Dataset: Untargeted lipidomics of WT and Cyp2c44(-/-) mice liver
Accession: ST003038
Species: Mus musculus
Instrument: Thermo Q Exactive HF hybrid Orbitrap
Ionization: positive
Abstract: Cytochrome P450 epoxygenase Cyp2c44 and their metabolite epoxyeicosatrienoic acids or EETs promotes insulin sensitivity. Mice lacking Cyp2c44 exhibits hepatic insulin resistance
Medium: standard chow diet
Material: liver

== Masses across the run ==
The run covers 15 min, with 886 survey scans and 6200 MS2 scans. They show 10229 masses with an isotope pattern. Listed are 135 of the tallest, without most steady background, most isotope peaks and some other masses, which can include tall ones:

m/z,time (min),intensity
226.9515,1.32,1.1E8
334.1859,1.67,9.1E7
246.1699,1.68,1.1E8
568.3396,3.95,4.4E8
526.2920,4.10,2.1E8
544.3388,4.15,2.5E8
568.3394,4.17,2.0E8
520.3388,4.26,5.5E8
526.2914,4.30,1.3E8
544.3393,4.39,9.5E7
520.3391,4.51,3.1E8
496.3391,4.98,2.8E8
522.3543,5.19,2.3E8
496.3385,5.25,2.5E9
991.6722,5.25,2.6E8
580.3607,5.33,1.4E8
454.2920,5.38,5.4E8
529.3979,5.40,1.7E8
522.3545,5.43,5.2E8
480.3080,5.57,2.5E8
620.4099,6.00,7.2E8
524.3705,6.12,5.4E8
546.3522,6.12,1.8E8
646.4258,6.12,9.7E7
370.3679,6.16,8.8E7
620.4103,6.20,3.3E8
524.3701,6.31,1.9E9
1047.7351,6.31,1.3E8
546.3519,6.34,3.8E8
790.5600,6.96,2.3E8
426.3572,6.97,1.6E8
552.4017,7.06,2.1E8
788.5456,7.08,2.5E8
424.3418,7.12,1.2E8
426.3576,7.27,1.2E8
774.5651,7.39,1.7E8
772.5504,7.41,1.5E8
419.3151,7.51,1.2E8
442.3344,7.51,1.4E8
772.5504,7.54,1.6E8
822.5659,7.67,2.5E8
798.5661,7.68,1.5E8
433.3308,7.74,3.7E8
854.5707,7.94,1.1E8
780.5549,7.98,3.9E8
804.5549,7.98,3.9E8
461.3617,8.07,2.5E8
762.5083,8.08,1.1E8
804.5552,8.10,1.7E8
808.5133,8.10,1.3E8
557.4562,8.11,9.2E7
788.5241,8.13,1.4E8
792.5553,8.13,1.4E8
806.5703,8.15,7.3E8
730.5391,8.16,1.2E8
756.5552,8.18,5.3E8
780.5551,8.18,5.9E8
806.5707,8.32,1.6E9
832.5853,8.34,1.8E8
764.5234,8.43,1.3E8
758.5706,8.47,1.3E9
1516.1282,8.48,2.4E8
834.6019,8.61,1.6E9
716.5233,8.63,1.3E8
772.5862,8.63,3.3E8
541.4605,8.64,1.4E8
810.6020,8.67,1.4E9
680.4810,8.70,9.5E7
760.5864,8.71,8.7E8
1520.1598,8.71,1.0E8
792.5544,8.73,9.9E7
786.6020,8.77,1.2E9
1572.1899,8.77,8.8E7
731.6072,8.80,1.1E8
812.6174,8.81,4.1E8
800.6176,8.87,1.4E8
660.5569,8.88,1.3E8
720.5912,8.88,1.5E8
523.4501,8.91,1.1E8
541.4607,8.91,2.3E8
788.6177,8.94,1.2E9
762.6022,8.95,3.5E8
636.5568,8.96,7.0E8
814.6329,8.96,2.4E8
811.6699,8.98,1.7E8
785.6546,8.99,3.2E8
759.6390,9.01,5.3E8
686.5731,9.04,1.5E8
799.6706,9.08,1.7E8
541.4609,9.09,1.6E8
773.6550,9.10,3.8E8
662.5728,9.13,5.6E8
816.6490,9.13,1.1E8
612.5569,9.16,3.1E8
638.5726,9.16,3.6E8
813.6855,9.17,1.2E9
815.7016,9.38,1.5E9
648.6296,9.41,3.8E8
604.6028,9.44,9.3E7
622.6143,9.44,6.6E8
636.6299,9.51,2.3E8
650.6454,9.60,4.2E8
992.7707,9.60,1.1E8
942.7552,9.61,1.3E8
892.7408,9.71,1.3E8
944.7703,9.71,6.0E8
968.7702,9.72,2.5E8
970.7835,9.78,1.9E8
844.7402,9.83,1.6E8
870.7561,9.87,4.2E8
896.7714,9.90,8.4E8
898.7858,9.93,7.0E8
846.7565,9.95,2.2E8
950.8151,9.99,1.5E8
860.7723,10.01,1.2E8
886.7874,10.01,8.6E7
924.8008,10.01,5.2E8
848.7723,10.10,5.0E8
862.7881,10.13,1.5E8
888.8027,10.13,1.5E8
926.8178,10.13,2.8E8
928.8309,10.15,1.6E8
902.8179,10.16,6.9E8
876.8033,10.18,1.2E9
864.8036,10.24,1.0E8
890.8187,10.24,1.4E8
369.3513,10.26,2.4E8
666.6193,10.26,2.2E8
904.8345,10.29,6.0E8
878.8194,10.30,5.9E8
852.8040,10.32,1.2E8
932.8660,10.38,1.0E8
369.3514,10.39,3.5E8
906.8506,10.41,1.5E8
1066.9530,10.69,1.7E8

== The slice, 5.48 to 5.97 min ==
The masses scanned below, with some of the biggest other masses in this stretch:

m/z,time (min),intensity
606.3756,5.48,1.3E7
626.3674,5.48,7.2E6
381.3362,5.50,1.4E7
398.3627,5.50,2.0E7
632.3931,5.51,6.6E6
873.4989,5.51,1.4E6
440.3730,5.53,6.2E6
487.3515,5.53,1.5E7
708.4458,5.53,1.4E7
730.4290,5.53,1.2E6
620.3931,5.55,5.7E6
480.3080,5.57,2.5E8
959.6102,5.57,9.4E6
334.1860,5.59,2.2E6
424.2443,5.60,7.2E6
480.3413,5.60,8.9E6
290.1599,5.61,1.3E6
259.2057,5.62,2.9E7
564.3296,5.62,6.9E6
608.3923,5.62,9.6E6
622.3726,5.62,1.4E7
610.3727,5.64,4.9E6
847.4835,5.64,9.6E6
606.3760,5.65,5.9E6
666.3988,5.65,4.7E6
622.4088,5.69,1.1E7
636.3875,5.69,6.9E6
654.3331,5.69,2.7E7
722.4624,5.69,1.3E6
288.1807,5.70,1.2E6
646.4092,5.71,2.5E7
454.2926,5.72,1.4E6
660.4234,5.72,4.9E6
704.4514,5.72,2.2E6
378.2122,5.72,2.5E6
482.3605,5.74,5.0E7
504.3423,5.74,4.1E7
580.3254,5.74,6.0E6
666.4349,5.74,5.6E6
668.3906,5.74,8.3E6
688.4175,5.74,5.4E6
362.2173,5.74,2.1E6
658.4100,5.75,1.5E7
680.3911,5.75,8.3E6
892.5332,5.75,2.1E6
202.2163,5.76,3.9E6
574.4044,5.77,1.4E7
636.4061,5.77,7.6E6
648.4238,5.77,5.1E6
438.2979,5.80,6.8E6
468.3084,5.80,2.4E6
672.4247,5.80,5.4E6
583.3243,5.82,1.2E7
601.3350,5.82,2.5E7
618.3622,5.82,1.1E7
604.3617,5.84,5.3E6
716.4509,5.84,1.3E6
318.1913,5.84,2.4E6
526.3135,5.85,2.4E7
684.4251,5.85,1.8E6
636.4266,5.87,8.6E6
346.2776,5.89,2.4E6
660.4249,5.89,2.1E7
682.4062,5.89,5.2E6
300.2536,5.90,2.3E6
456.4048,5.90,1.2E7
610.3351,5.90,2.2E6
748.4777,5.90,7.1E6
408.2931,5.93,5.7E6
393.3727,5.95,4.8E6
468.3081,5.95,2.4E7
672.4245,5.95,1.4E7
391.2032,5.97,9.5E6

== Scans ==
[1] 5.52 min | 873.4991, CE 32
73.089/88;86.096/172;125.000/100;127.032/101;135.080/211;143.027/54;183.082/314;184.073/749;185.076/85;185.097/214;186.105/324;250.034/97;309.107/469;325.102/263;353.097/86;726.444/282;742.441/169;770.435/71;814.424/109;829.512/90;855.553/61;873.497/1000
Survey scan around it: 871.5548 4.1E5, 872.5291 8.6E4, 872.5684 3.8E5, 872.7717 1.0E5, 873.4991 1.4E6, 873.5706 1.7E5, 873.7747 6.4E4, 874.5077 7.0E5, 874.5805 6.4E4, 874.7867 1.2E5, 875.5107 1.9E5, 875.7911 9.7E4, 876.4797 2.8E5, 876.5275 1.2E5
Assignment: Neutral losses: C3H9N to 814.424. By mass alone: 86.096 C5H12N+. Formula: undetermined. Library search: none.

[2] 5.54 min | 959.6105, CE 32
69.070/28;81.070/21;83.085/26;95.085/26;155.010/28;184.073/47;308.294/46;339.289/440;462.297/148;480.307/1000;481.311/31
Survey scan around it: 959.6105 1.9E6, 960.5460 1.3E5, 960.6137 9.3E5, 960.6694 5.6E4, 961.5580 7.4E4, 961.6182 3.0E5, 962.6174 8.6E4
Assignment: Ion formula probably C46H93N2O14P2+. Estimated probability 0.78. Likely class: Glycerophospholipids.
Peaks: m/z 184.073 C5H15NO4P+; m/z 308.294 C20H38NO+; m/z 339.289 C21H39O3+

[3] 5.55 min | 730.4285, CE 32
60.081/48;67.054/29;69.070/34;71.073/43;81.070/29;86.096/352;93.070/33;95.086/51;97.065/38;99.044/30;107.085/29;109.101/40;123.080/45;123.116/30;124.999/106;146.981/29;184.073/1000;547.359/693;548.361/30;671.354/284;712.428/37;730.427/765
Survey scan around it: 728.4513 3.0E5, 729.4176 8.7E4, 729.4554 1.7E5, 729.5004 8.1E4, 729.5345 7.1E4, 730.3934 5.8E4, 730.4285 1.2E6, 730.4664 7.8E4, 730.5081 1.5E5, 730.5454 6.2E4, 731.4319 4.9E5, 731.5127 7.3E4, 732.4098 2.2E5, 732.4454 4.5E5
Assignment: Ion formula probably C35H66NNaO11P+. Estimated probability 0.89. Likely class: Glycerophospholipids.
Peaks: m/z 60.081 C3H10N+; m/z 86.096 C5H12N+; m/z 95.086 C7H11+; m/z 109.101 C8H13+; m/z 671.354 C32H57NaO11P+; m/z 730.427 C35H66NNaO11P+ (precursor)

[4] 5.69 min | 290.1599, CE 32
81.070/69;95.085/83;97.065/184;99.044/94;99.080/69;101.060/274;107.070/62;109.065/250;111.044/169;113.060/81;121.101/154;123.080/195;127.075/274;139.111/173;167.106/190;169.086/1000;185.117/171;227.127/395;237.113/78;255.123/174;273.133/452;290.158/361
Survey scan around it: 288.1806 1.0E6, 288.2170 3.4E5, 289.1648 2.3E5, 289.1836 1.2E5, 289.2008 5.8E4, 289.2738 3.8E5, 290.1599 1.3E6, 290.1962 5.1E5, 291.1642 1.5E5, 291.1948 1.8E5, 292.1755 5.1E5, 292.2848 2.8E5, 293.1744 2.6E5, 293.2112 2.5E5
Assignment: The ion is C13H24NO6+. Estimated probability 0.98.
Peaks: m/z 81.070 C6H9+; m/z 95.085 C7H11+; m/z 97.065 C6H9O+; m/z 99.044 C5H7O2+; m/z 99.080 C6H11O+; m/z 101.060 C5H9O2+; m/z 107.070 C4H11O3+; m/z 109.065 C7H9O+; m/z 111.044 C6H7O2+; m/z 113.060 C6H9O2+; m/z 127.075 C7H11O2+; m/z 139.111 C9H15O+; m/z 167.106 C10H15O2+; m/z 169.086 C9H13O3+; m/z 185.117 C10H17O3+; m/z 227.127 C12H19O4+; m/z 237.113 C13H17O4+; m/z 255.123 C13H19O5+; m/z 273.133 C13H21O6+; m/z 290.158 C13H24NO6+ (precursor)

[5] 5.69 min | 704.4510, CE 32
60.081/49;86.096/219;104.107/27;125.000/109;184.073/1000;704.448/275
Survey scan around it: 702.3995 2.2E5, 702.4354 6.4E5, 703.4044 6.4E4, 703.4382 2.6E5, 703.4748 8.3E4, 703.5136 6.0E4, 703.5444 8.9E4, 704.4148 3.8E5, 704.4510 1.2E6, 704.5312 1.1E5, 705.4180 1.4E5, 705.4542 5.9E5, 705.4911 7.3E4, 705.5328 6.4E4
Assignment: A weak lead: PC 28:3;O2, C36H66NO10P, [M+H]+. Estimated probability 0.66.
Peaks: m/z 60.081 C3H10N+; m/z 86.096 C5H12N+; m/z 125.000 C2H6O4P+; m/z 184.073 C5H15NO4P+; m/z 704.448 C36H67NO10P+ (precursor)

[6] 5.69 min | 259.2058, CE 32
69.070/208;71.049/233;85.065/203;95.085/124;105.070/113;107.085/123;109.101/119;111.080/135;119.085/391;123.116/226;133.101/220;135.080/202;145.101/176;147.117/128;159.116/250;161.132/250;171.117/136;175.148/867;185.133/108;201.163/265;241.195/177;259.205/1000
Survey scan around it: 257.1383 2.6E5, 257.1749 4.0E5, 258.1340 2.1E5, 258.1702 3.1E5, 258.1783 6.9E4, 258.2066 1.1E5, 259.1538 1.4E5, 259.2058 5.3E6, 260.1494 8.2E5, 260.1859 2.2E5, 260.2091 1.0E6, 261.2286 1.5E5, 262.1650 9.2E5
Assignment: The ion is C18H27O+. Estimated probability 1.00. Likely class: Prenol lipids.
Peaks: m/z 69.070 C5H9+; m/z 71.049 C4H7O+; m/z 85.065 C5H9O+; m/z 95.085 C7H11+; m/z 105.070 C8H9+; m/z 107.085 C8H11+; m/z 109.101 C8H13+; m/z 111.080 C7H11O+; m/z 119.085 C9H11+; m/z 133.101 C10H13+; m/z 135.080 C9H11O+; m/z 145.101 C11H13+; m/z 147.117 C11H15+; m/z 159.116 C12H15+; m/z 161.132 C12H17+; m/z 171.117 C13H15+; m/z 175.148 C13H19+; m/z 185.133 C14H17+; m/z 201.163 C15H21+; m/z 241.195 C18H25+; m/z 259.205 C18H27O+ (precursor)

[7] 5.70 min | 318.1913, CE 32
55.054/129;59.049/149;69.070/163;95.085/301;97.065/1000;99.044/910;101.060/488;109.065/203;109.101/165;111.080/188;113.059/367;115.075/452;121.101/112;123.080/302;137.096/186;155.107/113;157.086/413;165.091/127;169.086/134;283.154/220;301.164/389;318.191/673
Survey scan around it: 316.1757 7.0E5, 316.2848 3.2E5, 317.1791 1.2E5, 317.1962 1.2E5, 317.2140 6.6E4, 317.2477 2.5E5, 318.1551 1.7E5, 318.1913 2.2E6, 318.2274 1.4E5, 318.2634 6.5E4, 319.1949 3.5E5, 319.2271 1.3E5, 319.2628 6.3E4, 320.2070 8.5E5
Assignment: The ion is C15H28NO6+. Estimated probability 0.98.
Peaks: m/z 55.054 C4H7+; m/z 59.049 C3H7O+; m/z 69.070 C5H9+; m/z 95.085 C7H11+; m/z 97.065 C6H9O+; m/z 99.044 C5H7O2+; m/z 101.060 C5H9O2+; m/z 109.065 C7H9O+; m/z 109.101 C8H13+; m/z 111.080 C7H11O+; m/z 113.059 C6H9O2+; m/z 115.075 C6H11O2+; m/z 137.096 C9H13O+; m/z 155.107 C9H15O2+; m/z 157.086 C8H13O3+; m/z 165.091 C10H13O2+; m/z 169.086 C9H13O3+; m/z 283.154 C15H23O5+; m/z 301.164 C15H25O6+; m/z 318.191 C15H28NO6+ (precursor)

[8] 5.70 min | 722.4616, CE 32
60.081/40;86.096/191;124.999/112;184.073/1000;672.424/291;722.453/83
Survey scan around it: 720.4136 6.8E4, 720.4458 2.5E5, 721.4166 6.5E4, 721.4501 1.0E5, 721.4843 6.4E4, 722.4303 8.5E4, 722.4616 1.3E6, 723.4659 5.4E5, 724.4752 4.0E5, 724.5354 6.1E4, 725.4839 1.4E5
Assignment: A weak lead: PC 28:2;O3, C36H68NO11P, [M+H]+. Estimated probability 0.69.
Peaks: m/z 60.081 C3H10N+; m/z 86.096 C5H12N+; m/z 124.999 C2H6O4P+; m/z 184.073 C5H15NO4P+; m/z 672.424 C35H63NO9P+; m/z 722.453 C36H69NO11P+ (precursor)

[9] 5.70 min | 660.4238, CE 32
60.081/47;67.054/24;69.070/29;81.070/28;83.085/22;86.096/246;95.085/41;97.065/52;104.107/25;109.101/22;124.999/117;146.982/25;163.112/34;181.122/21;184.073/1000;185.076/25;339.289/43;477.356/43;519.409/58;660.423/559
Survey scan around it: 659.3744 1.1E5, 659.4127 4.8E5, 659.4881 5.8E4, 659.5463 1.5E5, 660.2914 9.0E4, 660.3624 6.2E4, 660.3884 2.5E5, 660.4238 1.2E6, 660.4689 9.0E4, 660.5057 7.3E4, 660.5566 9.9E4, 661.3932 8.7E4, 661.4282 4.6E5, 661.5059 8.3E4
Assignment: The ion is C32H64NNaO9P+. Estimated probability 0.96. Likely class: Glycerophospholipids. This ion alone may not settle the call.
Peaks: m/z 60.081 C3H10N+; m/z 86.096 C5H12N+; m/z 95.085 C7H11+; m/z 97.065 C6H9O+; m/z 660.423 C32H64NNaO9P+ (precursor)

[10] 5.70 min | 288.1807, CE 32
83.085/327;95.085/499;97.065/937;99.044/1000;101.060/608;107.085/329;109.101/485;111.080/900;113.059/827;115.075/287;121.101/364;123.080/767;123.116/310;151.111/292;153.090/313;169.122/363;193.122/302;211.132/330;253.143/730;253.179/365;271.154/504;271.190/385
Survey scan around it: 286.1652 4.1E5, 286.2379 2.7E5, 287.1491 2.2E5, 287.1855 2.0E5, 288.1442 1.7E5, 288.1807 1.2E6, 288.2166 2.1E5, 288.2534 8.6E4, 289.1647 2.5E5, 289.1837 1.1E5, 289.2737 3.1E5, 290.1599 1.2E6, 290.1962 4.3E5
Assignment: Ion formula probably C14H26NO5+. Estimated probability 0.89.
Peaks: m/z 83.085 C6H11+; m/z 95.085 C7H11+; m/z 97.065 C6H9O+; m/z 99.044 C5H7O2+; m/z 101.060 C5H9O2+; m/z 107.085 C8H11+; m/z 109.101 C8H13+; m/z 111.080 C7H11O+; m/z 113.059 C6H9O2+; m/z 115.075 C6H11O2+; m/z 151.111 C10H15O+; m/z 153.090 C9H13O2+; m/z 169.122 C10H17O2+; m/z 193.122 C12H17O2+; m/z 211.132 C12H19O3+; m/z 253.143 C14H21O4+; m/z 271.154 C14H23O5+

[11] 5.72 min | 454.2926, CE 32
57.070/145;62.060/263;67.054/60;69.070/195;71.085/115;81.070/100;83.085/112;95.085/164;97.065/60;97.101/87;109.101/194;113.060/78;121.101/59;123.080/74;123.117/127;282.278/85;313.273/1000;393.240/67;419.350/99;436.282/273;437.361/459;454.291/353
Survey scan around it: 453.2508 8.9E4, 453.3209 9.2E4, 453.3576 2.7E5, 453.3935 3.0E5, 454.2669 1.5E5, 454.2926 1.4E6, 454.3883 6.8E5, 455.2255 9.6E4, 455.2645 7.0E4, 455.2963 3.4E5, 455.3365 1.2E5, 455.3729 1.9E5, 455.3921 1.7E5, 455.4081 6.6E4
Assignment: Level 3: LPE 16:0 | C21H44NO7P | [M+H]+.
Peaks: m/z 57.070 C4H9+; m/z 62.060 C2H8NO+; m/z 67.054 C5H7+; m/z 69.070 C5H9+; m/z 71.085 C5H11+; m/z 81.070 C6H9+; m/z 83.085 C6H11+; m/z 95.085 C7H11+; m/z 97.065 C6H9O+; m/z 97.101 C7H13+; m/z 109.101 C8H13+; m/z 113.060 C6H9O2+; m/z 282.278 C18H36NO+; m/z 313.273 C19H37O3+; m/z 393.240 C19H38O6P+; m/z 436.282 C21H43NO6P+; m/z 454.291 C21H45NO7P+ (precursor)

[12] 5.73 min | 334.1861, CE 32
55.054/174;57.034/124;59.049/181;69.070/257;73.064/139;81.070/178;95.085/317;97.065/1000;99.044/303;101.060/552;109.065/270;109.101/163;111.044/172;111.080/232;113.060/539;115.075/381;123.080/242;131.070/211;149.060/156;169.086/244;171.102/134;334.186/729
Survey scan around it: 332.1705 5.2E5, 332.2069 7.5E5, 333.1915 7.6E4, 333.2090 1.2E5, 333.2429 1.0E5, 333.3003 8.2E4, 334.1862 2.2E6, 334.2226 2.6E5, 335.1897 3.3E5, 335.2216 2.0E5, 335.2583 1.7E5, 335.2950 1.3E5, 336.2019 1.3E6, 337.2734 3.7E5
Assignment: The ion is C15H28NO7+. Estimated probability 0.98.
Peaks: m/z 55.054 C4H7+; m/z 57.034 C3H5O+; m/z 59.049 C3H7O+; m/z 69.070 C5H9+; m/z 73.064 C4H9O+; m/z 81.070 C6H9+; m/z 95.085 C7H11+; m/z 97.065 C6H9O+; m/z 99.044 C5H7O2+; m/z 101.060 C5H9O2+; m/z 109.065 C7H9O+; m/z 109.101 C8H13+; m/z 111.044 C6H7O2+; m/z 111.080 C7H11O+; m/z 113.060 C6H9O2+; m/z 115.075 C6H11O2+; m/z 131.070 C6H11O3+; m/z 149.060 C9H9O2+; m/z 169.086 C9H13O3+; m/z 171.102 C9H15O3+; m/z 334.186 C15H28NO7+ (precursor)

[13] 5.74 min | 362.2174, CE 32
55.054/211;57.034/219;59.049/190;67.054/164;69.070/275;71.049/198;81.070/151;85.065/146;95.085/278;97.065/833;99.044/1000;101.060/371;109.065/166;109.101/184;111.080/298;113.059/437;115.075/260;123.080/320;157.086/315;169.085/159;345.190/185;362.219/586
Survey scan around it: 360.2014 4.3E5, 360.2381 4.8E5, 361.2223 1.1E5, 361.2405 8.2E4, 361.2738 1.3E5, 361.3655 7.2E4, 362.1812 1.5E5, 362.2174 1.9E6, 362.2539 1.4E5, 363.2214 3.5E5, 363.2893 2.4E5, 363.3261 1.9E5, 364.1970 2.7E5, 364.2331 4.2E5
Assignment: Ion formula probably C17H32NO7+. Estimated probability 0.70.
Peaks: m/z 55.054 C4H7+; m/z 57.034 C3H5O+; m/z 59.049 C3H7O+; m/z 67.054 C5H7+; m/z 69.070 C5H9+; m/z 71.049 C4H7O+; m/z 81.070 C6H9+; m/z 85.065 C5H9O+; m/z 95.085 C7H11+; m/z 97.065 C6H9O+; m/z 99.044 C5H7O2+; m/z 101.060 C5H9O2+; m/z 109.065 C7H9O+; m/z 109.101 C8H13+; m/z 111.080 C7H11O+; m/z 113.059 C6H9O2+; m/z 115.075 C6H11O2+; m/z 157.086 C8H13O3+; m/z 169.085 C9H13O3+; m/z 345.190 C17H29O7+; m/z 362.219 C17H32NO7+ (precursor)
Chance of each structure for C17H28O7 [M+NH4]+: Monic acid A, CC(=CC(=O)O)CC1OCC(CC2OC2C(C)C(C)O)C(O)C1O 22%; none of these 78%

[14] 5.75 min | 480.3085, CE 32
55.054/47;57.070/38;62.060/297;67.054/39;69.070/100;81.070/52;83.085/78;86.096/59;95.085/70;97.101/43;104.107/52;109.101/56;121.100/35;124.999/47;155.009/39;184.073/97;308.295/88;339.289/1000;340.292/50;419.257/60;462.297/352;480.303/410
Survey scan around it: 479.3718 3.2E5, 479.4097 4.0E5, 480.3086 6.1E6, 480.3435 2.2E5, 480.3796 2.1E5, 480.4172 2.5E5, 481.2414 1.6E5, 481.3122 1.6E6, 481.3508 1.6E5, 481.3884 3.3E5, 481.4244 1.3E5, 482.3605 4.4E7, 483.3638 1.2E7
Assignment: The ion is C23H47NO7P+. Estimated probability 1.00. Likely class: Glycerophospholipids.
Peaks: m/z 55.054 C4H7+; m/z 62.060 C2H8NO+; m/z 69.070 C5H9+; m/z 81.070 C6H9+; m/z 83.085 C6H11+; m/z 86.096 C5H12N+; m/z 95.085 C7H11+; m/z 97.101 C7H13+; m/z 104.107 C5H14NO+; m/z 109.101 C8H13+; m/z 124.999 C2H6O4P+; m/z 184.073 C5H15NO4P+; m/z 308.295 C20H38NO+; m/z 339.289 C21H39O3+; m/z 419.257 C21H40O6P+; m/z 462.297 C23H45NO6P+; m/z 480.303 C23H47NO7P+ (precursor)

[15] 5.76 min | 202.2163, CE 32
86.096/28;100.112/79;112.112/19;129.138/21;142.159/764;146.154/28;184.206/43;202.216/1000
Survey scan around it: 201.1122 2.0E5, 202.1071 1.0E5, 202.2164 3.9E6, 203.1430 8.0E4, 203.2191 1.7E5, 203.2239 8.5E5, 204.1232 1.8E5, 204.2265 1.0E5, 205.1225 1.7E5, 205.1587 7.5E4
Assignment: Likely formula C12H27NO ([M+H]+, ion C12H28NO+). Estimated probability 0.97. Likely class: Organonitrogen compounds.
Peaks: m/z 100.112 C6H14N+; m/z 142.159 C9H20N+; m/z 184.206 C12H26N+; m/z 202.216 C12H28NO+ (precursor)
Chance of each structure for C12H27NO [M+H]+: 4-(dibutylamino)butan-2-ol, CCCCN(CCCC)CCC(C)O (in silico) 16%; none of these 84%

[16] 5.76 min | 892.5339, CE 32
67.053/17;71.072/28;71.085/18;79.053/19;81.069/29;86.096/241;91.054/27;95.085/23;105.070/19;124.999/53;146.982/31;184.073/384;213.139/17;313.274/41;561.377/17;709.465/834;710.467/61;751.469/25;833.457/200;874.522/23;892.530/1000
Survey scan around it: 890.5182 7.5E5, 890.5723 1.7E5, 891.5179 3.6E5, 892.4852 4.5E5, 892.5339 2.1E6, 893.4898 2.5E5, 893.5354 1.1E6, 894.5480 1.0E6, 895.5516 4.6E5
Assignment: A weak lead: PC 38:6;O4, C46H80NO12P, [M+Na]+. Estimated probability 0.70.
Peaks: m/z 86.096 C5H12N+; m/z 313.274 C19H37O3+; m/z 833.457 C43H71NaO12P+; m/z 892.530 C46H80NNaO12P+ (precursor)

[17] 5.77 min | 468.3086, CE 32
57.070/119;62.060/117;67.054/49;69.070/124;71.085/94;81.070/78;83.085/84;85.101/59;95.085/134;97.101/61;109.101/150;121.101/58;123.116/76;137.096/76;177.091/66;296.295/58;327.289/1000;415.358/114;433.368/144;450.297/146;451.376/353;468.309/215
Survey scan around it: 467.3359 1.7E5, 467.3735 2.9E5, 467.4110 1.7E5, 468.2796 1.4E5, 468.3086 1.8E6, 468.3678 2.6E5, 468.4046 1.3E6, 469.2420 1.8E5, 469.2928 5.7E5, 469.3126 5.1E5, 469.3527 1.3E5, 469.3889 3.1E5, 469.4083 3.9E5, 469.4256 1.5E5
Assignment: The ion is C22H47NO7P+. Estimated probability 1.00. Likely class: Glycerophospholipids.
Peaks: m/z 57.070 C4H9+; m/z 62.060 C2H8NO+; m/z 67.054 C5H7+; m/z 69.070 C5H9+; m/z 71.085 C5H11+; m/z 81.070 C6H9+; m/z 83.085 C6H11+; m/z 85.101 C6H13+; m/z 95.085 C7H11+; m/z 97.101 C7H13+; m/z 109.101 C8H13+; m/z 137.096 C9H13O+; m/z 177.091 C11H13O2+; m/z 296.295 C19H38NO+; m/z 327.289 C20H39O3+; m/z 450.297 C22H45NO6P+; m/z 468.309 C22H47NO7P+ (precursor)

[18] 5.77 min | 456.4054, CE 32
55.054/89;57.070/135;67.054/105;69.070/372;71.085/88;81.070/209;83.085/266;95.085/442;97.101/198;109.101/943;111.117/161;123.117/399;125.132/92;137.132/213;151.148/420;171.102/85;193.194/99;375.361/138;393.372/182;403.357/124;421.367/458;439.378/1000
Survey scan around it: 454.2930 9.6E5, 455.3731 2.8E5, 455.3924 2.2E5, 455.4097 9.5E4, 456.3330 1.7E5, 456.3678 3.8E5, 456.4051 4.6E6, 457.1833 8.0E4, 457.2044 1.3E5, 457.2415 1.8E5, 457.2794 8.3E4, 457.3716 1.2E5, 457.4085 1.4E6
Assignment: The ion is C27H54NO4+. Estimated probability 0.99.
Peaks: m/z 55.054 C4H7+; m/z 57.070 C4H9+; m/z 67.054 C5H7+; m/z 69.070 C5H9+; m/z 71.085 C5H11+; m/z 81.070 C6H9+; m/z 83.085 C6H11+; m/z 95.085 C7H11+; m/z 97.101 C7H13+; m/z 109.101 C8H13+; m/z 111.117 C8H15+; m/z 125.132 C9H17+; m/z 137.132 C10H17+; m/z 151.148 C11H19+; m/z 171.102 C9H15O3+; m/z 193.194 C14H25+; m/z 375.361 C26H47O+; m/z 393.372 C26H49O2+; m/z 403.357 C27H47O2+; m/z 421.367 C27H49O3+; m/z 439.378 C27H51O4+

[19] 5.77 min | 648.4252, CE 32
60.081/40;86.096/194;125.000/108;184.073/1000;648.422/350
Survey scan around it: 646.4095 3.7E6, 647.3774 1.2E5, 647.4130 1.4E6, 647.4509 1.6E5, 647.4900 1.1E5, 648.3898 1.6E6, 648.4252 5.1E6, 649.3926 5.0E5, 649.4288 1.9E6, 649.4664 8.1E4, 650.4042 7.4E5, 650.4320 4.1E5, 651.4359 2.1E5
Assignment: Ion formula probably C33H63NO9P+.
Peaks: m/z 60.081 C3H10N+; m/z 86.096 C5H12N+; m/z 125.000 C2H6O4P+; m/z 184.073 C5H15NO4P+; m/z 648.422 C33H63NO9P+ (precursor)

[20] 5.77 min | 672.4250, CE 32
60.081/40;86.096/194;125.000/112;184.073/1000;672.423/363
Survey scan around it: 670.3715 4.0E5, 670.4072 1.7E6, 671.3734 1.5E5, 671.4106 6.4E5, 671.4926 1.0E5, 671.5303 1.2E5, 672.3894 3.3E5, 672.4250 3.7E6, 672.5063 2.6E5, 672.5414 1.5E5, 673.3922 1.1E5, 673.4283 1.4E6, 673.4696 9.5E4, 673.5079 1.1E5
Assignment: The ion is C35H63NO9P+. Estimated probability 0.96. Likely class: Glycerophospholipids.
Peaks: m/z 86.096 C5H12N+; m/z 125.000 C2H6O4P+; m/z 184.073 C5H15NO4P+; m/z 672.423 C35H63NO9P+ (precursor)

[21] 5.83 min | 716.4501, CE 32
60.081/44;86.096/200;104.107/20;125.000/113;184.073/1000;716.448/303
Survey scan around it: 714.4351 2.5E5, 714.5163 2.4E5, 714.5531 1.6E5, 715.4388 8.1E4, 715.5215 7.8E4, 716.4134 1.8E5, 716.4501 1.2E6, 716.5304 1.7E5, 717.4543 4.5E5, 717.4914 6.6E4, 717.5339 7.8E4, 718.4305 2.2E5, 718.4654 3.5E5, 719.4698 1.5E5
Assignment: By mass alone: 86.096 C5H12N+. Formula candidates: C42H63NNaO7+, score 0.11. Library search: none.

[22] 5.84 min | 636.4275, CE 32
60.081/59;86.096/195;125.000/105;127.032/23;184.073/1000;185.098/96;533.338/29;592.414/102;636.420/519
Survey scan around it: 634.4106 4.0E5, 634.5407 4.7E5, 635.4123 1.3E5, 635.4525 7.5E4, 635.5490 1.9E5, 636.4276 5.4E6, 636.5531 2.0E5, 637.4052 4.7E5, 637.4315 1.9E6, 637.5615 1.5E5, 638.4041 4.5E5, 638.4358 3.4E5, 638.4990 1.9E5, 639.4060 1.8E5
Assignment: By mass alone: 86.096 C5H12N+, 60.081 C3H10N+. Formula: undetermined. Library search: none.

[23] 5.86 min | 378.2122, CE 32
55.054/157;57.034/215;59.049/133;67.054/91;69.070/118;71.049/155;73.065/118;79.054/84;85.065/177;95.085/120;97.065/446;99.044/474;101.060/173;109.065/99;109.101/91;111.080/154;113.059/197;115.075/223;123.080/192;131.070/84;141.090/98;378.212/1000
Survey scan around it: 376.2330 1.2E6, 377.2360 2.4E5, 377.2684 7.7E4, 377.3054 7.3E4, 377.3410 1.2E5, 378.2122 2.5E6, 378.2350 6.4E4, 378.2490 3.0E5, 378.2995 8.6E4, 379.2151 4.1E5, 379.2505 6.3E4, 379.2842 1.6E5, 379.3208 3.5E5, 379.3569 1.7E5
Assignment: Likely formula C17H28O8 ([M+NH4]+, ion C17H32NO8+). Estimated probability 0.75.
Peaks: m/z 55.054 C4H7+; m/z 57.034 C3H5O+; m/z 59.049 C3H7O+; m/z 67.054 C5H7+; m/z 69.070 C5H9+; m/z 71.049 C4H7O+; m/z 73.065 C4H9O+; m/z 79.054 C6H7+; m/z 85.065 C5H9O+; m/z 95.085 C7H11+; m/z 97.065 C6H9O+; m/z 99.044 C5H7O2+; m/z 101.060 C5H9O2+; m/z 109.065 C7H9O+; m/z 109.101 C8H13+; m/z 111.080 C7H11O+; m/z 113.059 C6H9O2+; m/z 115.075 C6H11O2+; m/z 131.070 C6H11O3+; m/z 141.090 C8H13O2+; m/z 378.212 C17H32NO8+ (precursor)

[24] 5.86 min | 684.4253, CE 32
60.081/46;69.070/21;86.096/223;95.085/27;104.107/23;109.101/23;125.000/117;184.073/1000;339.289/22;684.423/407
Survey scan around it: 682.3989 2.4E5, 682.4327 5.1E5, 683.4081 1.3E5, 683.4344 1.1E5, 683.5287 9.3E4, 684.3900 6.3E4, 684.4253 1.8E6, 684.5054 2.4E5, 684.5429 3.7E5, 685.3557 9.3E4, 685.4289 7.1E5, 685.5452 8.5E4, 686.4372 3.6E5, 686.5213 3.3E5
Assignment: By mass alone: 86.096 C5H12N+. Formula candidates: C36H63NO9P+, score 0.32. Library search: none.

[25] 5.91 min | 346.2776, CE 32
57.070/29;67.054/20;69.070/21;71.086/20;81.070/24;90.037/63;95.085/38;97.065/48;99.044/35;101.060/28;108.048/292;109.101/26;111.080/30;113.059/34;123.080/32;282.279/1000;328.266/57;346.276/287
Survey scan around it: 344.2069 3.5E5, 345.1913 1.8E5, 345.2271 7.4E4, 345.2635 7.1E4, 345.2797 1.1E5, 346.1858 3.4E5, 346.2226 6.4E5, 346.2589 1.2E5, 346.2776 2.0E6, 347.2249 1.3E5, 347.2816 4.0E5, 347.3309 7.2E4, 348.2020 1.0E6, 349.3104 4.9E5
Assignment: Ion formula probably C19H40NO2S+. Estimated probability 0.68.
Peaks: m/z 90.037 C3H8NS+; m/z 97.065 C6H9O+; m/z 108.048 C3H10NOS+; m/z 282.279 C18H36NO+; m/z 328.266 C19H38NOS+; m/z 346.276 C19H40NO2S+ (precursor)

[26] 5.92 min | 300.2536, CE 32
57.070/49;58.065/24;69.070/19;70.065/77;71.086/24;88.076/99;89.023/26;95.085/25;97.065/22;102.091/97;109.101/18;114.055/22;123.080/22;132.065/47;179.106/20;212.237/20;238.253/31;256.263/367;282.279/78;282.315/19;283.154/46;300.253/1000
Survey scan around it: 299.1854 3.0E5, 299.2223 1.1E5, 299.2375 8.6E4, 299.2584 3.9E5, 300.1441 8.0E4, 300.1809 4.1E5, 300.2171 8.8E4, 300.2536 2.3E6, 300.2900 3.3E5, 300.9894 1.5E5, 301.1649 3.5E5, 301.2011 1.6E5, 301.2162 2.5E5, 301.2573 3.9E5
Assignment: Ion formula probably C17H34NO3+. The call may need more than this one scan. Estimated probability 0.58.
Peaks: m/z 57.070 C4H9+; m/z 69.070 C5H9+; m/z 71.086 C5H11+; m/z 89.023 C3H5O3+; m/z 95.085 C7H11+; m/z 97.065 C6H9O+; m/z 109.101 C8H13+; m/z 212.237 C14H30N+; m/z 238.253 C16H32N+; m/z 256.263 C16H34NO+; m/z 300.253 C17H34NO3+ (precursor)

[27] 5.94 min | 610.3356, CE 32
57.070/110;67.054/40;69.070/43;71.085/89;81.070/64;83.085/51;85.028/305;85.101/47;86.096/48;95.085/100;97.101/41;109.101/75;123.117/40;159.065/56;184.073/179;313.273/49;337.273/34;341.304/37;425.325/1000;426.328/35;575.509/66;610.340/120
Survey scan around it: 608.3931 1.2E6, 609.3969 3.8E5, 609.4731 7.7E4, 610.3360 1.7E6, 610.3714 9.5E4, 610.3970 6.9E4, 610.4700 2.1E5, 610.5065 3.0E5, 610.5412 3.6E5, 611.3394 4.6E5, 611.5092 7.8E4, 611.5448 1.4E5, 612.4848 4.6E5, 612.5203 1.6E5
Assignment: A weak lead: PS 22:1;O, C28H52NO11P, [M+H]+. Estimated probability 0.84.
Peaks: m/z 57.070 C4H9+; m/z 69.070 C5H9+; m/z 71.085 C5H11+; m/z 81.070 C6H9+; m/z 83.085 C6H11+; m/z 85.028 C4H5O2+; m/z 85.101 C6H13+; m/z 86.096 C5H12N+; m/z 95.085 C7H11+; m/z 97.101 C7H13+; m/z 109.101 C8H13+; m/z 159.065 C7H11O4+; m/z 184.073 C5H15NO4P+; m/z 313.273 C19H37O3+; m/z 425.325 C25H45O5+; m/z 610.340 C28H53NO11P+ (precursor)

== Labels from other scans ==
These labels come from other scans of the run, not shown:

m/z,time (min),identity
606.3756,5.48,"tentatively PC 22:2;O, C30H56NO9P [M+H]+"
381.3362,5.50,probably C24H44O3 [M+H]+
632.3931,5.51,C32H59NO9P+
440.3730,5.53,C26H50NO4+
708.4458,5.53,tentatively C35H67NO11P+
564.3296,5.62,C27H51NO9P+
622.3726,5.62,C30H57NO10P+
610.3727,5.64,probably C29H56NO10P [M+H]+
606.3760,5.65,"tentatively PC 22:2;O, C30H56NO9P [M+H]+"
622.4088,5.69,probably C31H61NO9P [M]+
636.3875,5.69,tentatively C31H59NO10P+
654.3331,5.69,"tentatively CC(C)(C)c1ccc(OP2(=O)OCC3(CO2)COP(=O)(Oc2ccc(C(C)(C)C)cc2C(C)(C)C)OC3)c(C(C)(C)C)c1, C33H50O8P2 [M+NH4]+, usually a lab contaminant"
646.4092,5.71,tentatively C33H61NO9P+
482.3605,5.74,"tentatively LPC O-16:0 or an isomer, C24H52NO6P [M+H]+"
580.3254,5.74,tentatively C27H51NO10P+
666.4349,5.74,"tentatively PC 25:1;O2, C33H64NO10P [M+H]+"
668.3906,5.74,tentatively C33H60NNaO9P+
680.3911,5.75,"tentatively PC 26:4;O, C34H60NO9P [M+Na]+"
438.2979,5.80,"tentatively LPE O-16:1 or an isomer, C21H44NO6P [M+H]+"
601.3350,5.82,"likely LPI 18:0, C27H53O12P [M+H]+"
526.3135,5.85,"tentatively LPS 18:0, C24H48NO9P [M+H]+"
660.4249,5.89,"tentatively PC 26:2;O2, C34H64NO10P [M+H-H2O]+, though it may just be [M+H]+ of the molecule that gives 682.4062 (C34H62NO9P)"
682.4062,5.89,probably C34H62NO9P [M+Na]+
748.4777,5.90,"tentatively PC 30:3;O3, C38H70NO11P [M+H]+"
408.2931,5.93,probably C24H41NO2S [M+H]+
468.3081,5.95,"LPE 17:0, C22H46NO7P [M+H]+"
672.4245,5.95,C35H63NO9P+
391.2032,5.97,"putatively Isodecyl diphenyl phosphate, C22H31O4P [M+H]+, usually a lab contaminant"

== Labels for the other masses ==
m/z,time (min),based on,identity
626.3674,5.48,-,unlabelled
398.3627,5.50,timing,probably [M+NH4]+ of the molecule that gives 381.3362 (C24H44O3)
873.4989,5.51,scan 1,unlabelled
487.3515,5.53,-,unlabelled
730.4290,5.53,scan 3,tentatively C35H66NNaO11P+
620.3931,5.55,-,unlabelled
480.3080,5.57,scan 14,C23H47NO7P+
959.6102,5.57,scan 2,tentatively C46H93N2O14P2+
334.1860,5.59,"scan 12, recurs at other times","C15H28NO7+ (perhaps background, or a peak's tail)"
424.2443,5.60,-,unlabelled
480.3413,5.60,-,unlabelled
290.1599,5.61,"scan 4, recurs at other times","C13H24NO6+ (perhaps background, or a peak's tail)"
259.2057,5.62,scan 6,C18H27O+
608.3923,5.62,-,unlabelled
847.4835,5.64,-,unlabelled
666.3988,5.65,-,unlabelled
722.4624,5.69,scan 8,"tentatively PC 28:2;O3, C36H68NO11P [M+H]+"
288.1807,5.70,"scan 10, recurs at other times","tentatively C14H26NO5+ (perhaps background, or a peak's tail)"
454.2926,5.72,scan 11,"LPE 16:0, C21H44NO7P [M+H]+"
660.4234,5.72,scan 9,probably C32H64NNaO9P+
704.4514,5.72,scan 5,"tentatively PC 28:3;O2, C36H66NO10P [M+H]+"
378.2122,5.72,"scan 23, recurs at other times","probably C17H28O8 [M+NH4]+ (perhaps background, or a peak's tail)"
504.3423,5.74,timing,probably [M+Na]+ of the molecule that gives 482.3605 (tentatively LPC O-16:0 or an isomer)
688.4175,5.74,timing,probably [M+Na]+ of the molecule that gives 666.4349 (tentatively PC 25:1;O2)
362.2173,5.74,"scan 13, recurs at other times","tentatively C17H32NO7+ (perhaps background, or a peak's tail)"
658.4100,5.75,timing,probably [M+H]+ of the molecule that gives 680.3911 (tentatively PC 26:4;O)
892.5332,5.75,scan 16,"tentatively PC 38:6;O4, C46H80NO12P [M+Na]+"
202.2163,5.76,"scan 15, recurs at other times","probably C12H27NO [M+H]+ (perhaps background, or a peak's tail)"
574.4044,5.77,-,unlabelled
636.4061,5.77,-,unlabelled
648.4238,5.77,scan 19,tentatively C33H63NO9P+
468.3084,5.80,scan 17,C22H47NO7P+
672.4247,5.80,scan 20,C35H63NO9P+
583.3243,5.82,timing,probably [M+H-H2O]+ of the molecule that gives 601.3350 (likely LPI 18:0)
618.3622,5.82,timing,probably [M+NH4]+ of the molecule that gives 601.3350 (likely LPI 18:0)
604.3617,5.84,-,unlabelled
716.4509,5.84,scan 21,unlabelled
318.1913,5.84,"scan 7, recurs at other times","C15H28NO6+ (perhaps background, or a peak's tail)"
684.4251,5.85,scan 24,unlabelled
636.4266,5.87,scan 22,unlabelled
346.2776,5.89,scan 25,tentatively C19H40NO2S+
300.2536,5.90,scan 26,tentatively C17H34NO3+
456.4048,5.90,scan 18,C27H54NO4+
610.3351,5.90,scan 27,"tentatively PS 22:1;O, C28H52NO11P [M+H]+"
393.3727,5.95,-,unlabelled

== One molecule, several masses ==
- At 5.50 min, 2 masses probably come from one molecule, C24H44O3: 381.3362 [M+H]+ and 398.3627 [M+NH4]+.
- At 5.74 min, 2 masses probably come from one molecule, tentatively LPC O-16:0 or an isomer (C24H52NO6P): 482.3605 [M+H]+ and 504.3423 [M+Na]+.
- At 5.74 min, 2 masses probably come from one molecule, tentatively PC 25:1;O2 (C33H64NO10P): 666.4349 [M+H]+ and 688.4175 [M+Na]+.
- At 5.75 min, 2 masses probably come from one molecule, tentatively PC 26:4;O (C34H60NO9P): 680.3911 [M+Na]+ and 658.4100 [M+H]+.
- At 5.82 min, 3 masses probably come from one molecule, likely LPI 18:0 (C27H53O12P): 601.3350 [M+H]+, 618.3622 [M+NH4]+ and 583.3243 [M+H-H2O]+.